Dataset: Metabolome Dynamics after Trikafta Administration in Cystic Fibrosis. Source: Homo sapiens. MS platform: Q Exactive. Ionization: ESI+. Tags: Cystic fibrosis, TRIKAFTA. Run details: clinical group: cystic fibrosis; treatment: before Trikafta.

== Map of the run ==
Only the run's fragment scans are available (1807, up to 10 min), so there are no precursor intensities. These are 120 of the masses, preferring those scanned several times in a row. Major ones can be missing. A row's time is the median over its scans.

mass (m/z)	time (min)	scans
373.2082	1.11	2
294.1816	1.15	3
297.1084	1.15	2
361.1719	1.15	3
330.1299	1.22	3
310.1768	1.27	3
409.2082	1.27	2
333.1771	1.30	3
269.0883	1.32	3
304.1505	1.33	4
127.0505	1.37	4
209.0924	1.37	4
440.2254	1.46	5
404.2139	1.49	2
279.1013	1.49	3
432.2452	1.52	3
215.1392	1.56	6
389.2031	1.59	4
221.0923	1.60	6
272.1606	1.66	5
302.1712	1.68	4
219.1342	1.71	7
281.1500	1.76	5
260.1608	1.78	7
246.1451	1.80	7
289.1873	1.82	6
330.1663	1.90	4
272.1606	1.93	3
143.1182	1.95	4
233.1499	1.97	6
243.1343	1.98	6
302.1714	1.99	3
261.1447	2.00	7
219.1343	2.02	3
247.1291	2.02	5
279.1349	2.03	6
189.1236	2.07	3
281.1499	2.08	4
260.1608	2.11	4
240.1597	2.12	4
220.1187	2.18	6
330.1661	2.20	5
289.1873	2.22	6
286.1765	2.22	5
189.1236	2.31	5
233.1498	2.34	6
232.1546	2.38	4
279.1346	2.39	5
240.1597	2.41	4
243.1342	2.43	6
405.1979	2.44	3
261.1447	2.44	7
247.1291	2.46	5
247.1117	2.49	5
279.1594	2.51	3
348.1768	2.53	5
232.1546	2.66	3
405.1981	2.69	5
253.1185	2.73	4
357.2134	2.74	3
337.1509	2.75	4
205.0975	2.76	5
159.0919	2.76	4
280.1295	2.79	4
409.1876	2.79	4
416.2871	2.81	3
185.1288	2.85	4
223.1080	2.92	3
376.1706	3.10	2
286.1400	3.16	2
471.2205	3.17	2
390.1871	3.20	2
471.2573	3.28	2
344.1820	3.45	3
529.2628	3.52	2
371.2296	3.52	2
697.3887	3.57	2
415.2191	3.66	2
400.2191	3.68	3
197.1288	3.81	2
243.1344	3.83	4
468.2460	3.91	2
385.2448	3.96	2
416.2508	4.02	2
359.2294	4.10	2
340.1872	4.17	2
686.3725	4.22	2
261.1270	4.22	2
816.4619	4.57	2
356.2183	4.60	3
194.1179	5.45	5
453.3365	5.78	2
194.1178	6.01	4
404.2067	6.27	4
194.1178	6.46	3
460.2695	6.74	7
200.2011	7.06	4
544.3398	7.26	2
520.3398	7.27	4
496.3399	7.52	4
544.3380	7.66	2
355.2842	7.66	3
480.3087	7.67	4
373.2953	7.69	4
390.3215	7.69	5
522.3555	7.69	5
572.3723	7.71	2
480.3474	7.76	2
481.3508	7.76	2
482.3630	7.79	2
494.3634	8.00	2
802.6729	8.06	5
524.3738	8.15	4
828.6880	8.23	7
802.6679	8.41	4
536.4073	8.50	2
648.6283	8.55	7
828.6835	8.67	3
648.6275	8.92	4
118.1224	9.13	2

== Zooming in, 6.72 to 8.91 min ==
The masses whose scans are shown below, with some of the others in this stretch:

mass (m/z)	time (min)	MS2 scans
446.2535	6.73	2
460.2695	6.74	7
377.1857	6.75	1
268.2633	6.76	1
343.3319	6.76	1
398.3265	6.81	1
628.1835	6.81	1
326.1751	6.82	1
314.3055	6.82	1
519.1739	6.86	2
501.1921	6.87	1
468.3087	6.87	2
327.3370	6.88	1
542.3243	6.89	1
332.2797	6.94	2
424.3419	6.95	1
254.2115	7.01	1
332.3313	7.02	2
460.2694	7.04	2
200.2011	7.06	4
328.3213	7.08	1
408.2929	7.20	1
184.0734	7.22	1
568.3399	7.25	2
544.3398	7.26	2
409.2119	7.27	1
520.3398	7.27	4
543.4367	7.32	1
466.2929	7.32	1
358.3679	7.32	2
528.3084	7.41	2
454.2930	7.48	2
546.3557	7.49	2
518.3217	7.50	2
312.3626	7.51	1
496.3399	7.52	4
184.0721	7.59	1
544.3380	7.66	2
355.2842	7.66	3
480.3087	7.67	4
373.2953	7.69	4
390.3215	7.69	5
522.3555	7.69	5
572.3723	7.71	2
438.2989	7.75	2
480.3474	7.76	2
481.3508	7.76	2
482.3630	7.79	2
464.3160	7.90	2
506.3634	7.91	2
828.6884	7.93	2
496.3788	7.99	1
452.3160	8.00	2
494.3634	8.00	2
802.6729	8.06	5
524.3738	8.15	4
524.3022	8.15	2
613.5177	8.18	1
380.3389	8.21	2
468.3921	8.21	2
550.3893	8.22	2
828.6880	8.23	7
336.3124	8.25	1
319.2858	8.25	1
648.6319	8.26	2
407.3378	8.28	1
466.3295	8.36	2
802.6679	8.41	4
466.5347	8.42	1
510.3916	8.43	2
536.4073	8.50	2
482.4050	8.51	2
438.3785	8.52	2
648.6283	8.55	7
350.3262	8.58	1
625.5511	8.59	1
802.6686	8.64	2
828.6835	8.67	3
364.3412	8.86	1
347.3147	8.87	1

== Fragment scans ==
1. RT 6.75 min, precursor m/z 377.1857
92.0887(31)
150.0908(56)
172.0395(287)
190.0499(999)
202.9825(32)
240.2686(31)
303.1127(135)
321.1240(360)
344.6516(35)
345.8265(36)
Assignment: Precursor loses C4H8 to 321.1240. Tentative formulas, best first: C23H25N2O3+, score 0.77. Top candidate: [M+H]+ of C23H24N2O3. Under C23H25N2O3+: assigned ions: 321.1240 C19H17N2O3+, 303.1127 C19H15N2O2+, 190.0499 C10H8NO3+, 172.0395 C10H6NO2+, 150.0908 C9H12NO+.

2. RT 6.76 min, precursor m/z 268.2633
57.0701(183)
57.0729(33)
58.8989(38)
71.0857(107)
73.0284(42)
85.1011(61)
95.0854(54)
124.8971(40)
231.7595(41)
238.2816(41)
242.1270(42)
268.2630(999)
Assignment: Composition C17H34NO+; not identified further.
Assigned peaks: 57.0701 = C4H9+; 71.0857 = C5H11+; 85.1011 = C6H13+; 95.0854 = C7H11+; 268.2630 = C17H34NO+ (precursor)

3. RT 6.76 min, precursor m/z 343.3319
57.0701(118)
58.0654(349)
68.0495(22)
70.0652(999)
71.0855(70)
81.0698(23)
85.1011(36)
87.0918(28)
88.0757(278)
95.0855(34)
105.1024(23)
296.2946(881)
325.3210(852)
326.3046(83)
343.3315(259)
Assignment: Likely formula C20H42N2O2 ([M+H]+, ion C20H43N2O2+).
Assigned peaks: 57.0701 = C4H9+; 58.0654 = C3H8N+; 70.0652 = C4H8N+; 71.0855 = C5H11+; 88.0757 = C4H10NO+; 296.2946 = C19H38NO+ (loss of CH5NO); 325.3210 = C20H41N2O+ (loss of H2O); 326.3046 = C20H40NO2+ (loss of NH3); 343.3315 = C20H43N2O2+ (precursor)

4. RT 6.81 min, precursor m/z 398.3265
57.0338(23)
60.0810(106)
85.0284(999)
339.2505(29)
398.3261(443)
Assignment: acylcarnitine; CAR 16:1; C23H43NO4; [M+H]+.
Assigned peaks: 60.0810 = C3H10N+; 85.0284 = C4H5O2+; 398.3261 = C23H44NO4+ (precursor)

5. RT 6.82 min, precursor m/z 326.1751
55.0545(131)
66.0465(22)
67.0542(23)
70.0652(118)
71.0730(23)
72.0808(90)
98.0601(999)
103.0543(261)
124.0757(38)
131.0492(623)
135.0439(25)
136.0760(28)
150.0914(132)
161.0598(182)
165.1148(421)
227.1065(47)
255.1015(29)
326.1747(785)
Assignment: Composition C20H24NO3+; not identified further. Class: Benzodioxoles.
Assigned peaks: 55.0545 = C4H7+; 70.0652 = C4H8N+; 72.0808 = C4H10N+; 98.0601 = C5H8NO+; 103.0543 = C8H7+; 131.0492 = C9H7O+; 150.0914 = C9H12NO+; 161.0598 = C10H9O2+; 165.1148 = C10H15NO+•; 227.1065 = C15H15O2+ (loss of C5H9NO); 326.1747 = C20H24NO3+ (precursor)

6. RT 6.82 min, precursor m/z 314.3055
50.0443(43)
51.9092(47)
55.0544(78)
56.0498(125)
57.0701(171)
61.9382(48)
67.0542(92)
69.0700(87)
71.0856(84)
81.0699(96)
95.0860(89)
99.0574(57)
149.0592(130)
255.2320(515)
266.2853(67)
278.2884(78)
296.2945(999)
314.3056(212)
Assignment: Likely formula C19H39NO2 ([M+H]+, ion C19H40NO2+).
Assigned peaks: 55.0544 = C4H7+; 56.0498 = C3H6N+; 57.0701 = C4H9+; 67.0542 = C5H7+; 69.0700 = C5H9+; 71.0856 = C5H11+; 81.0699 = C6H9+; 95.0860 = C7H11+; 255.2320 = C16H31O2+ (loss of C3H9N); 266.2853 = C18H36N+ (loss of CH4O2); 296.2945 = C19H38NO+ (loss of H2O); 314.3056 = C19H40NO2+ (precursor)

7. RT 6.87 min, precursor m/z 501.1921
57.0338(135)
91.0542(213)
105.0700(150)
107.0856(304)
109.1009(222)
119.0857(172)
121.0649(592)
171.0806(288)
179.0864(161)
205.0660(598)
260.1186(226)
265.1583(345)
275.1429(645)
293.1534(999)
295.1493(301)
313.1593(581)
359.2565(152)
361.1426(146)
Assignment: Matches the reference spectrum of Fluticasone propionate. Formula C25H31F3O5S, ion [M+H]+, structure CCC(=O)OC1(C(=O)SCF)C(C)CC2C3CC(F)C4=CC(=O)C=CC4(C)C3(F)C(O)CC21C. (Lipids and lipid-like molecules / Steroids and steroid derivatives).
Assigned peaks: 57.0338 = C3H5O+; 91.0542 = C7H7+; 105.0700 = C8H9+; 107.0856 = C8H11+; 109.1009 = C8H13+; 119.0857 = C9H11+; 121.0649 = C8H9O+; 171.0806 = C12H11O+; 205.0660 = C12H10FO2+; 260.1186 = C19H16O+•; 265.1583 = C19H21O+; 275.1429 = C20H19O+

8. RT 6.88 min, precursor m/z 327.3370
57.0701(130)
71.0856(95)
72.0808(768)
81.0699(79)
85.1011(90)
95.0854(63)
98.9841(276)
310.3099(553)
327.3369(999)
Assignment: Tentatively palmitoylputrescine, CCCCCCCCCCCCCCCC(=O)NCCCCN or a related isomer (C20H42N2O, [M+H]+).
Structure candidates for C20H42N2O [M+H]+, most likely first: palmitoylputrescine, CCCCCCCCCCCCCCCC(=O)NCCCCN (0.49); not listed (0.51)
Assigned peaks: 57.0701 = C4H9+; 71.0856 = C5H11+; 72.0808 = C4H10N+; 81.0699 = C6H9+; 85.1011 = C6H13+; 95.0854 = C7H11+; 310.3099 = C20H40NO+ (loss of NH3); 327.3369 = C20H43N2O+ (precursor)

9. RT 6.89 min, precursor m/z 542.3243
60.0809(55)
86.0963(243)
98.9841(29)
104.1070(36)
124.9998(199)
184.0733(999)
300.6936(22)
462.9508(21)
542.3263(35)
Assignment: Fragments are those of a lysophosphatidylcholine. Mass fits LPC 20:5, C28H48NO7P, as [M+H]+. Double-bond position and branching are not determined.
Assigned peaks: 60.0809 = C3H10N+; 86.0963 = C5H12N+; 124.9998 = C2H6O4P+; 184.0733 = C5H15NO4P+; 542.3263 = C28H49NO7P+ (precursor)

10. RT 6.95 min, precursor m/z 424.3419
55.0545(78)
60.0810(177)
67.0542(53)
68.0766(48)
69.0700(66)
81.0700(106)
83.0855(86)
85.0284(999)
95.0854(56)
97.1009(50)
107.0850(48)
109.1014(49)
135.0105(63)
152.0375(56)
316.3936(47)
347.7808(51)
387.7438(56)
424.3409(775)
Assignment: Composition C25H46NO4+; not identified further. Class: Fatty Acyls.
Assigned peaks: 55.0545 = C4H7+; 60.0810 = C3H10N+; 67.0542 = C5H7+; 69.0700 = C5H9+; 81.0700 = C6H9+; 83.0855 = C6H11+; 85.0284 = C4H5O2+; 95.0854 = C7H11+; 97.1009 = C7H13+; 107.0850 = C8H11+; 109.1014 = C8H13+; 424.3409 = C25H46NO4+ (precursor)

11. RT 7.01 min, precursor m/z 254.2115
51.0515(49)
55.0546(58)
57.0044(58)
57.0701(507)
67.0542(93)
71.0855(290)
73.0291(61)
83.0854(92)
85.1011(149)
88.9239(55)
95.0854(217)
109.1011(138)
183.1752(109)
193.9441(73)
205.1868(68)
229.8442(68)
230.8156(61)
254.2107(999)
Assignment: Composition C15H28NO2+; not identified further.
Assigned peaks: 55.0546 = C4H7+; 57.0701 = C4H9+; 67.0542 = C5H7+; 71.0855 = C5H11+; 73.0291 = C3H5O2+; 83.0854 = C6H11+; 85.1011 = C6H13+; 95.0854 = C7H11+; 109.1011 = C8H13+; 183.1752 = C12H23O+ (loss of C3H5NO); 254.2107 = C15H28NO2+ (precursor)

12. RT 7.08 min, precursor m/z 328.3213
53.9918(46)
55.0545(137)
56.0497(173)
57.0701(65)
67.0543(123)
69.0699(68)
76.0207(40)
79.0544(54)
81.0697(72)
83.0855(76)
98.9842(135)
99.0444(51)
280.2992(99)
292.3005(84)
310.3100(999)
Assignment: Likely formula C20H41NO2 ([M+H]+, ion C20H42NO2+). Class: Organooxygen compounds.
Assigned peaks: 55.0545 = C4H7+; 56.0497 = C3H6N+; 57.0701 = C4H9+; 67.0543 = C5H7+; 69.0699 = C5H9+; 79.0544 = C6H7+; 81.0697 = C6H9+; 83.0855 = C6H11+; 99.0444 = C5H7O2+; 280.2992 = C19H38N+ (loss of CH4O2); 292.3005 = C20H38N+ (loss of 2 H2O); 310.3100 = C20H40NO+ (loss of H2O)

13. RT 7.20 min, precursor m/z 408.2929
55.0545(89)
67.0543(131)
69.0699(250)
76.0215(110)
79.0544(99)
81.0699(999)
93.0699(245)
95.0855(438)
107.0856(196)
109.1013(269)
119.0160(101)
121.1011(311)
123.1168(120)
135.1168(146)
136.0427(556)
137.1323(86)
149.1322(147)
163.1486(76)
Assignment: Likely formula C24H41NO2S ([M+H]+, ion C24H42NO2S+). Class: Prenol lipids.
Structure candidates for C24H41NO2S [M+H]+, most likely first: COC(=O)C(N)CSCC=C(C)CCC=C(C)CCC=C(C)CCC=C(C)C (0.37); COC(=O)C(CS)NCC=C(C)CCC=C(C)CCC=C(C)CCC=C(C)C (0.04); COC(=O)C(N)CSC(C=C(C)CCC=C(C)C)CC=C(C)CCC=C(C)C (0.03); not listed (0.56)
Assigned peaks: 55.0545 = C4H7+; 67.0543 = C5H7+; 69.0699 = C5H9+; 76.0215 = C2H6NS+; 79.0544 = C6H7+; 81.0699 = C6H9+; 93.0699 = C7H9+; 95.0855 = C7H11+; 107.0856 = C8H11+; 109.1013 = C8H13+; 119.0160 = C4H7O2S+; 121.1011 = C9H13+; 123.1168 = C9H15+; 135.1168 = C10H15+; 136.0427 = C4H10NO2S+; 137.1323 = C10H17+; 149.1322 = C11H17+; 163.1486 = C12H19+

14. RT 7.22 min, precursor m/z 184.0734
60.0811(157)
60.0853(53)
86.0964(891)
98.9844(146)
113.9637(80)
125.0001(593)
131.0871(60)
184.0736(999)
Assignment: Composition C5H15NO4P+; not identified further. May be an in-source fragment.
Assigned peaks: 60.0811 = C3H10N+; 86.0964 = C5H12N+ (loss of H3PO4); 98.9844 = H4O4P+ (loss of C5H11N); 125.0001 = C2H6O4P+ (loss of C3H9N); 184.0736 = C5H15NO4P+ (precursor)

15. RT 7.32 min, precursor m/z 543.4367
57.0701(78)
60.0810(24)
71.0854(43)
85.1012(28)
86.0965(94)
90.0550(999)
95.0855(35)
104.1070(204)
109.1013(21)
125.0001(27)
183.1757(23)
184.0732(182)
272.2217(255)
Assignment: Tentative formulas, best first: C30H59N2O6+, score 0.64. Under C30H59N2O6+: peaks explained: 272.2217 C15H30NO3+, 104.1070 C5H14NO+, 90.0550 C3H8NO2+, 86.0965 C5H12N+, 71.0854 C5H11+, 57.0701 C4H9+.

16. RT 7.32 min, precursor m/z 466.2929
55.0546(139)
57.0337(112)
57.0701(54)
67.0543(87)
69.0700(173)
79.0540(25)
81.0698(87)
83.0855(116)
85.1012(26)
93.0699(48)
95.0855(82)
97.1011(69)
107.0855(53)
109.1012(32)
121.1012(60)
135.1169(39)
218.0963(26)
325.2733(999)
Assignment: Level 3: LPE 17:1 | C22H44NO7P | [M+H]+. Double-bond position and branching are not determined.
Assigned peaks: 55.0546 = C4H7+; 57.0337 = C3H5O+; 57.0701 = C4H9+; 67.0543 = C5H7+; 69.0700 = C5H9+; 81.0698 = C6H9+; 83.0855 = C6H11+; 93.0699 = C7H9+; 95.0855 = C7H11+; 97.1011 = C7H13+; 107.0855 = C8H11+; 121.1012 = C9H13+; 325.2733 = C20H37O3+

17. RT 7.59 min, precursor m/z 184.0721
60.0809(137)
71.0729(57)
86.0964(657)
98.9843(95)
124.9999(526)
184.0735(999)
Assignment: Fragments with one fitting formula: 86.0964 C5H12N+, 60.0809 C3H10N+.

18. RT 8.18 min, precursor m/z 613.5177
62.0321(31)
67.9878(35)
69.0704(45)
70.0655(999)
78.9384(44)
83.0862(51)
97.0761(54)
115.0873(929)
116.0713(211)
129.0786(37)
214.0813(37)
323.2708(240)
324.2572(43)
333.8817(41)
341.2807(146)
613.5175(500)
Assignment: Likely formula C35H68N2O6 ([M+H]+, ion C35H69N2O6+). Class: Carboxylic acids and derivatives.
Structure candidates for C35H68N2O6 [M+H]+, most likely first: CCCCCCCCCCCCCC(O)CC(=O)OC(CCCCCCCCCCC)CC(=O)NC(CCCN)C(=O)O (in silico) (0.13); CC(C)CCCCCCCCCCC(O)CC(=O)OC(CCCCCCCCC(C)C)CC(=O)NC(CCCN)C(=O)O (in silico) (0.07); not listed (0.80)
Assigned peaks: 69.0704 = C5H9+; 70.0655 = C4H8N+; 83.0862 = C6H11+; 97.0761 = C5H9N2+; 115.0873 = C5H11N2O+; 116.0713 = C5H10NO2+; 323.2708 = C19H35N2O2+; 341.2807 = C19H37N2O3+; 613.5175 = C35H69N2O6+ (precursor)

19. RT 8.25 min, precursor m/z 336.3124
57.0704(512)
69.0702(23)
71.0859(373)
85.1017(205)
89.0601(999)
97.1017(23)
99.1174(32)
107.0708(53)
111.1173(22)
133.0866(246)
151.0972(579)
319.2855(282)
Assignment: [M+NH4]+ of C18H38O4; probably Triethylene Glycol Monododecyl Ether, CCCCCCCCCCCCOCCOCCOCCO or a near isomer. Class: Organooxygen compounds.
Assigned peaks: 57.0704 = C4H9+; 71.0859 = C5H11+; 85.1017 = C6H13+; 107.0708 = C4H11O3+; 151.0972 = C6H15O4+; 319.2855 = C18H39O4+ (loss of NH3)

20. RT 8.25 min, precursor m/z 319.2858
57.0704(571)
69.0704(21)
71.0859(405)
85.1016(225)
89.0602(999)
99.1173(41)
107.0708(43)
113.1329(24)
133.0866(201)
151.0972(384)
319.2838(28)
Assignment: Appears at about the same time as scan 19, and together they fit one molecule, C18H38O4, as [M+NH4]+ there and [M+H]+ here. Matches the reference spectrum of Triethylene Glycol Monododecyl Ether. Formula C18H38O4, ion [M+H]+, structure CCCCCCCCCCCCOCCOCCOCCO. Branching and double-bond position are not determined by this spectrum.
Assigned peaks: 57.0704 = C4H9+; 71.0859 = C5H11+; 85.1016 = C6H13+; 99.1173 = C7H15+; 107.0708 = C4H11O3+; 151.0972 = C6H15O4+; 319.2838 = C18H39O4+ (precursor)

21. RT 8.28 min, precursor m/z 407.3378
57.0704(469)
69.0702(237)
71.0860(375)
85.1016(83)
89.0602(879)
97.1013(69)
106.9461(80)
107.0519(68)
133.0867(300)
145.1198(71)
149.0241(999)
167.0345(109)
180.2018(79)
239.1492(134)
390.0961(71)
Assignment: [M+H]+ of C22H46O6; probably Laureth-5, CCCCCCCCCCCCOCCOCCOCCOCCOCCO or a near isomer. Class: Organooxygen compounds.
Assigned peaks: 57.0704 = C4H9+; 69.0702 = C5H9+; 71.0860 = C5H11+; 85.1016 = C6H13+; 97.1013 = C7H13+; 239.1492 = C10H23O6+

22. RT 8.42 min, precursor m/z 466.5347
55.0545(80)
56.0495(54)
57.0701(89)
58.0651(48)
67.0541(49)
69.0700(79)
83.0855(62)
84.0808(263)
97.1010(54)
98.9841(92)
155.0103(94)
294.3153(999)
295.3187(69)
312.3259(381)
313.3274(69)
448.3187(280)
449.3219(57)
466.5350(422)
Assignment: Fragments with one fitting formula: 97.1010 C7H13+, 84.0808 C5H10N+, 83.0855 C6H11+, 69.0700 C5H9+, 57.0701 C4H9+, 56.0495 C3H6N+, 55.0545 C4H7+. Commonly read as 84.0808 (lysine or pipecolate immonium), though other structures fit.

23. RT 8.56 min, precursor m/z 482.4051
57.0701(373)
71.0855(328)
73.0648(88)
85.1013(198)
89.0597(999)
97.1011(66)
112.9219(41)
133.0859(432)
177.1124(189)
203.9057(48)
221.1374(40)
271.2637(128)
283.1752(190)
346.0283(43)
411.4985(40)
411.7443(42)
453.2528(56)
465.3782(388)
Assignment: Ion formula probably C25H56NO7+. This spectrum alone may not be enough to confirm it.
Structure candidates for C25H52O7 [M+NH4]+, most likely first: CCCCCCCCCCCCCOCCOCCOCCOCCOCCOCCO (0.20); not listed (0.80)
Assigned peaks: 57.0701 = C4H9+; 71.0855 = C5H11+; 73.0648 = C4H9O+; 85.1013 = C6H13+; 97.1011 = C7H13+; 283.1752 = C12H27O7+; 465.3782 = C25H53O7+ (loss of NH3)

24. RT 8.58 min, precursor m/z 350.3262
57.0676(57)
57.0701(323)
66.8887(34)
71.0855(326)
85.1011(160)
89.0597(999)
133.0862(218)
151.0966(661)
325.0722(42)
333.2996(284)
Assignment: Tentatively 2-[2-(2-tridecoxyethoxy)ethoxy]ethanol, CCCCCCCCCCCCCOCCOCCOCCO or a related isomer (C19H40O4, [M+NH4]+).
Assigned peaks: 57.0701 = C4H9+; 71.0855 = C5H11+; 85.1011 = C6H13+; 151.0966 = C6H15O4+; 333.2996 = C19H41O4+ (loss of NH3)

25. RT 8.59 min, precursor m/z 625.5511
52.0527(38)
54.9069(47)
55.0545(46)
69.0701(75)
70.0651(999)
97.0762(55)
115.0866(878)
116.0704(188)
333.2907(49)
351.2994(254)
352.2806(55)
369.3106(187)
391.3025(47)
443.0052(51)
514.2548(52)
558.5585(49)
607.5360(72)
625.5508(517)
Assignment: Tentatively CCCCCCCCCCCCCCCC(=O)OC(CCCCCCCCCCCCC)CC(=O)NC(CCCN)C(=O)O or a related isomer (C37H72N2O5, [M+H]+). Class: Carboxylic acids and derivatives.
Structure candidates for C37H72N2O5 [M+H]+, most likely first: CCCCCCCCCCCCCCCC(=O)OC(CCCCCCCCCCCCC)CC(=O)NC(CCCN)C(=O)O (0.42); CCCCCCCCCCCCCCCC(=O)OC(CCCCCCCC)CCCCCCC(=O)NC(CCCN)C(=O)O (0.04); not listed (0.54)
Assigned peaks: 55.0545 = C4H7+; 69.0701 = C5H9+; 70.0651 = C4H8N+; 97.0762 = C5H9N2+; 115.0866 = C5H11N2O+; 116.0704 = C5H10NO2+; 333.2907 = C21H37N2O+; 351.2994 = C21H39N2O2+; 369.3106 = C21H41N2O3+; 625.5508 = C37H73N2O5+ (precursor)

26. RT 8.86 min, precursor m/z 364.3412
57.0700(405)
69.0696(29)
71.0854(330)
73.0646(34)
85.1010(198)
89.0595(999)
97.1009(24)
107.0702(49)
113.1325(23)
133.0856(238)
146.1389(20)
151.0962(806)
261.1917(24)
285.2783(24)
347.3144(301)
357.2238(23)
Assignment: Tentatively 2-[2-(2-tetradecoxyethoxy)ethoxy]ethanol, CCCCCCCCCCCCCCOCCOCCOCCO or a related isomer (C20H42O4, [M+NH4]+). Class: Organooxygen compounds.
Assigned peaks: 57.0700 = C4H9+; 71.0854 = C5H11+; 85.1010 = C6H13+; 107.0702 = C4H11O3+; 151.0962 = C6H15O4+; 347.3144 = C20H43O4+ (loss of NH3)

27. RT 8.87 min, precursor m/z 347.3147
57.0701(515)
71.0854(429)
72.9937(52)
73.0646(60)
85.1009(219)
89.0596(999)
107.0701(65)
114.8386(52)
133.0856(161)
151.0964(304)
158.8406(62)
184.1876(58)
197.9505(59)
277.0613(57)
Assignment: Appears at about the same time as scan 26, and together they fit one molecule, C20H42O4, as [M+NH4]+ there and [M+H]+ here. [M+H]+ of C20H42O4; probably 2-[2-(2-tetradecoxyethoxy)ethoxy]ethanol, CCCCCCCCCCCCCCOCCOCCOCCO or a near isomer.
Assigned peaks: 57.0701 = C4H9+; 71.0854 = C5H11+; 73.0646 = C4H9O+; 85.1009 = C6H13+; 107.0701 = C4H11O3+; 151.0964 = C6H15O4+

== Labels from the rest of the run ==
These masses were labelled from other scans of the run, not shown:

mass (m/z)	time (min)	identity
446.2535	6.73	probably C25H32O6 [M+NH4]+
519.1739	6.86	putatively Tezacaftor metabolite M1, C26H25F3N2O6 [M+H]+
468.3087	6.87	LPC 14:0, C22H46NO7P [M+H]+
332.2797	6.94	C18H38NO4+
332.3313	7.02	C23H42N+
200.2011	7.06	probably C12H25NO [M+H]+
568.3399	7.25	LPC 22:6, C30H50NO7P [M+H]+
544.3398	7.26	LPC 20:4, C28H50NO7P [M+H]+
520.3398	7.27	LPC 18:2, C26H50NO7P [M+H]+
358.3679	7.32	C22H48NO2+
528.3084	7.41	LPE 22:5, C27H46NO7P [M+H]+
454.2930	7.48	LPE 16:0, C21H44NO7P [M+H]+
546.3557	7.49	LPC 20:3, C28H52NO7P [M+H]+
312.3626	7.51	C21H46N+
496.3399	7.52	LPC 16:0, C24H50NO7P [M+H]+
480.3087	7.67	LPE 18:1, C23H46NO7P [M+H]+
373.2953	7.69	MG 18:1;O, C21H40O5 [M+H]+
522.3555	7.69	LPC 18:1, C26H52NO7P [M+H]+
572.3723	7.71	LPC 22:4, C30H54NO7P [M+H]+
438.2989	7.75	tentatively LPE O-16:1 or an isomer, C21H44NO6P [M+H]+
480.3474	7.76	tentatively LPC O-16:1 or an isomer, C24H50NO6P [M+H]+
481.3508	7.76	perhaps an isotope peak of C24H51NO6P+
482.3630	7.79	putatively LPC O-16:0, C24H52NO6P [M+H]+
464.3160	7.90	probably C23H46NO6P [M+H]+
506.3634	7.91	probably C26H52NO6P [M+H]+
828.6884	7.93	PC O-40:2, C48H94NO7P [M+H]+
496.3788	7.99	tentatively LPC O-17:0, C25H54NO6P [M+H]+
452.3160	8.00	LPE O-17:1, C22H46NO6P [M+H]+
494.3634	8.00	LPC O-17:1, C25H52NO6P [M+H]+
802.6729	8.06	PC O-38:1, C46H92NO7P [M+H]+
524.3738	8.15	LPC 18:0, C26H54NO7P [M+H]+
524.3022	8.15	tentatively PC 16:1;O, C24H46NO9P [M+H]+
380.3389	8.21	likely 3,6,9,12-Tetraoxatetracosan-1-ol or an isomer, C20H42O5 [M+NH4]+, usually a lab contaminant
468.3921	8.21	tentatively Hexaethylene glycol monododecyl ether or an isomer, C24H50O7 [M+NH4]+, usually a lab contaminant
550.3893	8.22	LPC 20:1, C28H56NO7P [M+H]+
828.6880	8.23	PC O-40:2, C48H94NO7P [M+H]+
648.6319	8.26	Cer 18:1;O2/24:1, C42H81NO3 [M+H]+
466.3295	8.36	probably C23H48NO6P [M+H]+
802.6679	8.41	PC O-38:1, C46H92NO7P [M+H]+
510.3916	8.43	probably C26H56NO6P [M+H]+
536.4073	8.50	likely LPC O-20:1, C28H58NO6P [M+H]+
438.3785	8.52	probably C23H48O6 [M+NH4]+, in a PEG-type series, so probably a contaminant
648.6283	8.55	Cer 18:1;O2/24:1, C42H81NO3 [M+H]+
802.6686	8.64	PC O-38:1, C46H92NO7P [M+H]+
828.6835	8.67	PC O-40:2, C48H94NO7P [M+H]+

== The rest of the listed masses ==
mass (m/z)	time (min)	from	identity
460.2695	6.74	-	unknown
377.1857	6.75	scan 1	unknown
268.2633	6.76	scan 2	C17H34NO+
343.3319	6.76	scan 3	probably C20H42N2O2 [M+H]+
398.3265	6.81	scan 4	CAR 16:1, C23H43NO4 [M+H]+
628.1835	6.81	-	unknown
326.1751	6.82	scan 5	C20H24NO3+
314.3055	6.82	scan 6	probably C19H39NO2 [M+H]+
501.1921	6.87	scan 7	putatively Fluticasone propionate, C25H31F3O5S [M+H]+
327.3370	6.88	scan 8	tentatively palmitoylputrescine or an isomer, C20H42N2O [M+H]+
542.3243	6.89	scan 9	LPC 20:5, C28H48NO7P [M+H]+
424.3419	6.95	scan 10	C25H46NO4+
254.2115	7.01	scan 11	C15H28NO2+
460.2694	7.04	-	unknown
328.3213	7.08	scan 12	probably C20H41NO2 [M+H]+
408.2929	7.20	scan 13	probably C24H41NO2S [M+H]+
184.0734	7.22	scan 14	C5H15NO4P+
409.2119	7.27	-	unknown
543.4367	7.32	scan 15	unknown
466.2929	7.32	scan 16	LPE 17:1, C22H44NO7P [M+H]+
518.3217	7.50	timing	probably [M+Na]+ of the molecule that gives 496.3399 (LPC 16:0)
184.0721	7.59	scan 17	unknown
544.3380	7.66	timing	probably [M+Na]+ of the molecule that gives 522.3555 (LPC 18:1)
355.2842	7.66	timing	probably [M+H-H2O]+ of the molecule that gives 373.2953 (MG 18:1;O)
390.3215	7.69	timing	probably [M+NH4]+ of the molecule that gives 373.2953 (MG 18:1;O)
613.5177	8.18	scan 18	probably C35H68N2O6 [M+H]+
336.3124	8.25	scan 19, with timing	probably [M+NH4]+ of the molecule that gives 319.2858 (putatively Triethylene Glycol Monododecyl Ether or an isomer), usually a lab contaminant
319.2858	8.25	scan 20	putatively Triethylene Glycol Monododecyl Ether or an isomer, C18H38O4 [M+H]+, usually a lab contaminant
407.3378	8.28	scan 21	likely Laureth-5 or an isomer, C22H46O6 [M+H]+, usually a lab contaminant
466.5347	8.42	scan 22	unknown
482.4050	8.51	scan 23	tentatively C25H56NO7+, in a PEG-type series, so probably a contaminant
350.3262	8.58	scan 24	tentatively 2-[2-(2-tridecoxyethoxy)ethoxy]ethanol or an isomer, C19H40O4 [M+NH4]+, usually a lab contaminant
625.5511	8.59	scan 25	tentatively CCCCCCCCCCCCCCCC(=O)OC(CCCCCCCCCCCCC)CC(=O)NC(CCCN)C(=O)O or an isomer, C37H72N2O5 [M+H]+
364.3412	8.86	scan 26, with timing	probably [M+NH4]+ of the molecule that gives 347.3147 (likely 2-[2-(2-tetradecoxyethoxy)ethoxy]ethanol or an isomer), usually a lab contaminant
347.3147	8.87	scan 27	likely 2-[2-(2-tetradecoxyethoxy)ethoxy]ethanol or an isomer, C20H42O4 [M+H]+, usually a lab contaminant

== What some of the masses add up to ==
- At 7.52 min, 2 masses probably come from one molecule, LPC 16:0 (C24H50NO7P): 496.3399 [M+H]+ and 518.3217 [M+Na]+.
- At 7.69 min, 3 masses probably come from one molecule, MG 18:1;O (C21H40O5): 373.2953 [M+H]+, 390.3215 [M+NH4]+ and 355.2842 [M+H-H2O]+.
- At 7.69 min, 2 masses probably come from one molecule, LPC 18:1 (C26H52NO7P): 522.3555 [M+H]+ and 544.3380 [M+Na]+.
- At 8.25 min, 2 masses probably come from one molecule, putatively Triethylene Glycol Monododecyl Ether or an isomer (C18H38O4), usually a lab contaminant: 319.2858 [M+H]+ and 336.3124 [M+NH4]+.
- At 8.87 min, 2 masses probably come from one molecule, likely 2-[2-(2-tetradecoxyethoxy)ethoxy]ethanol or an isomer (C20H42O4), usually a lab contaminant: 347.3147 [M+H]+ and 364.3412 [M+NH4]+.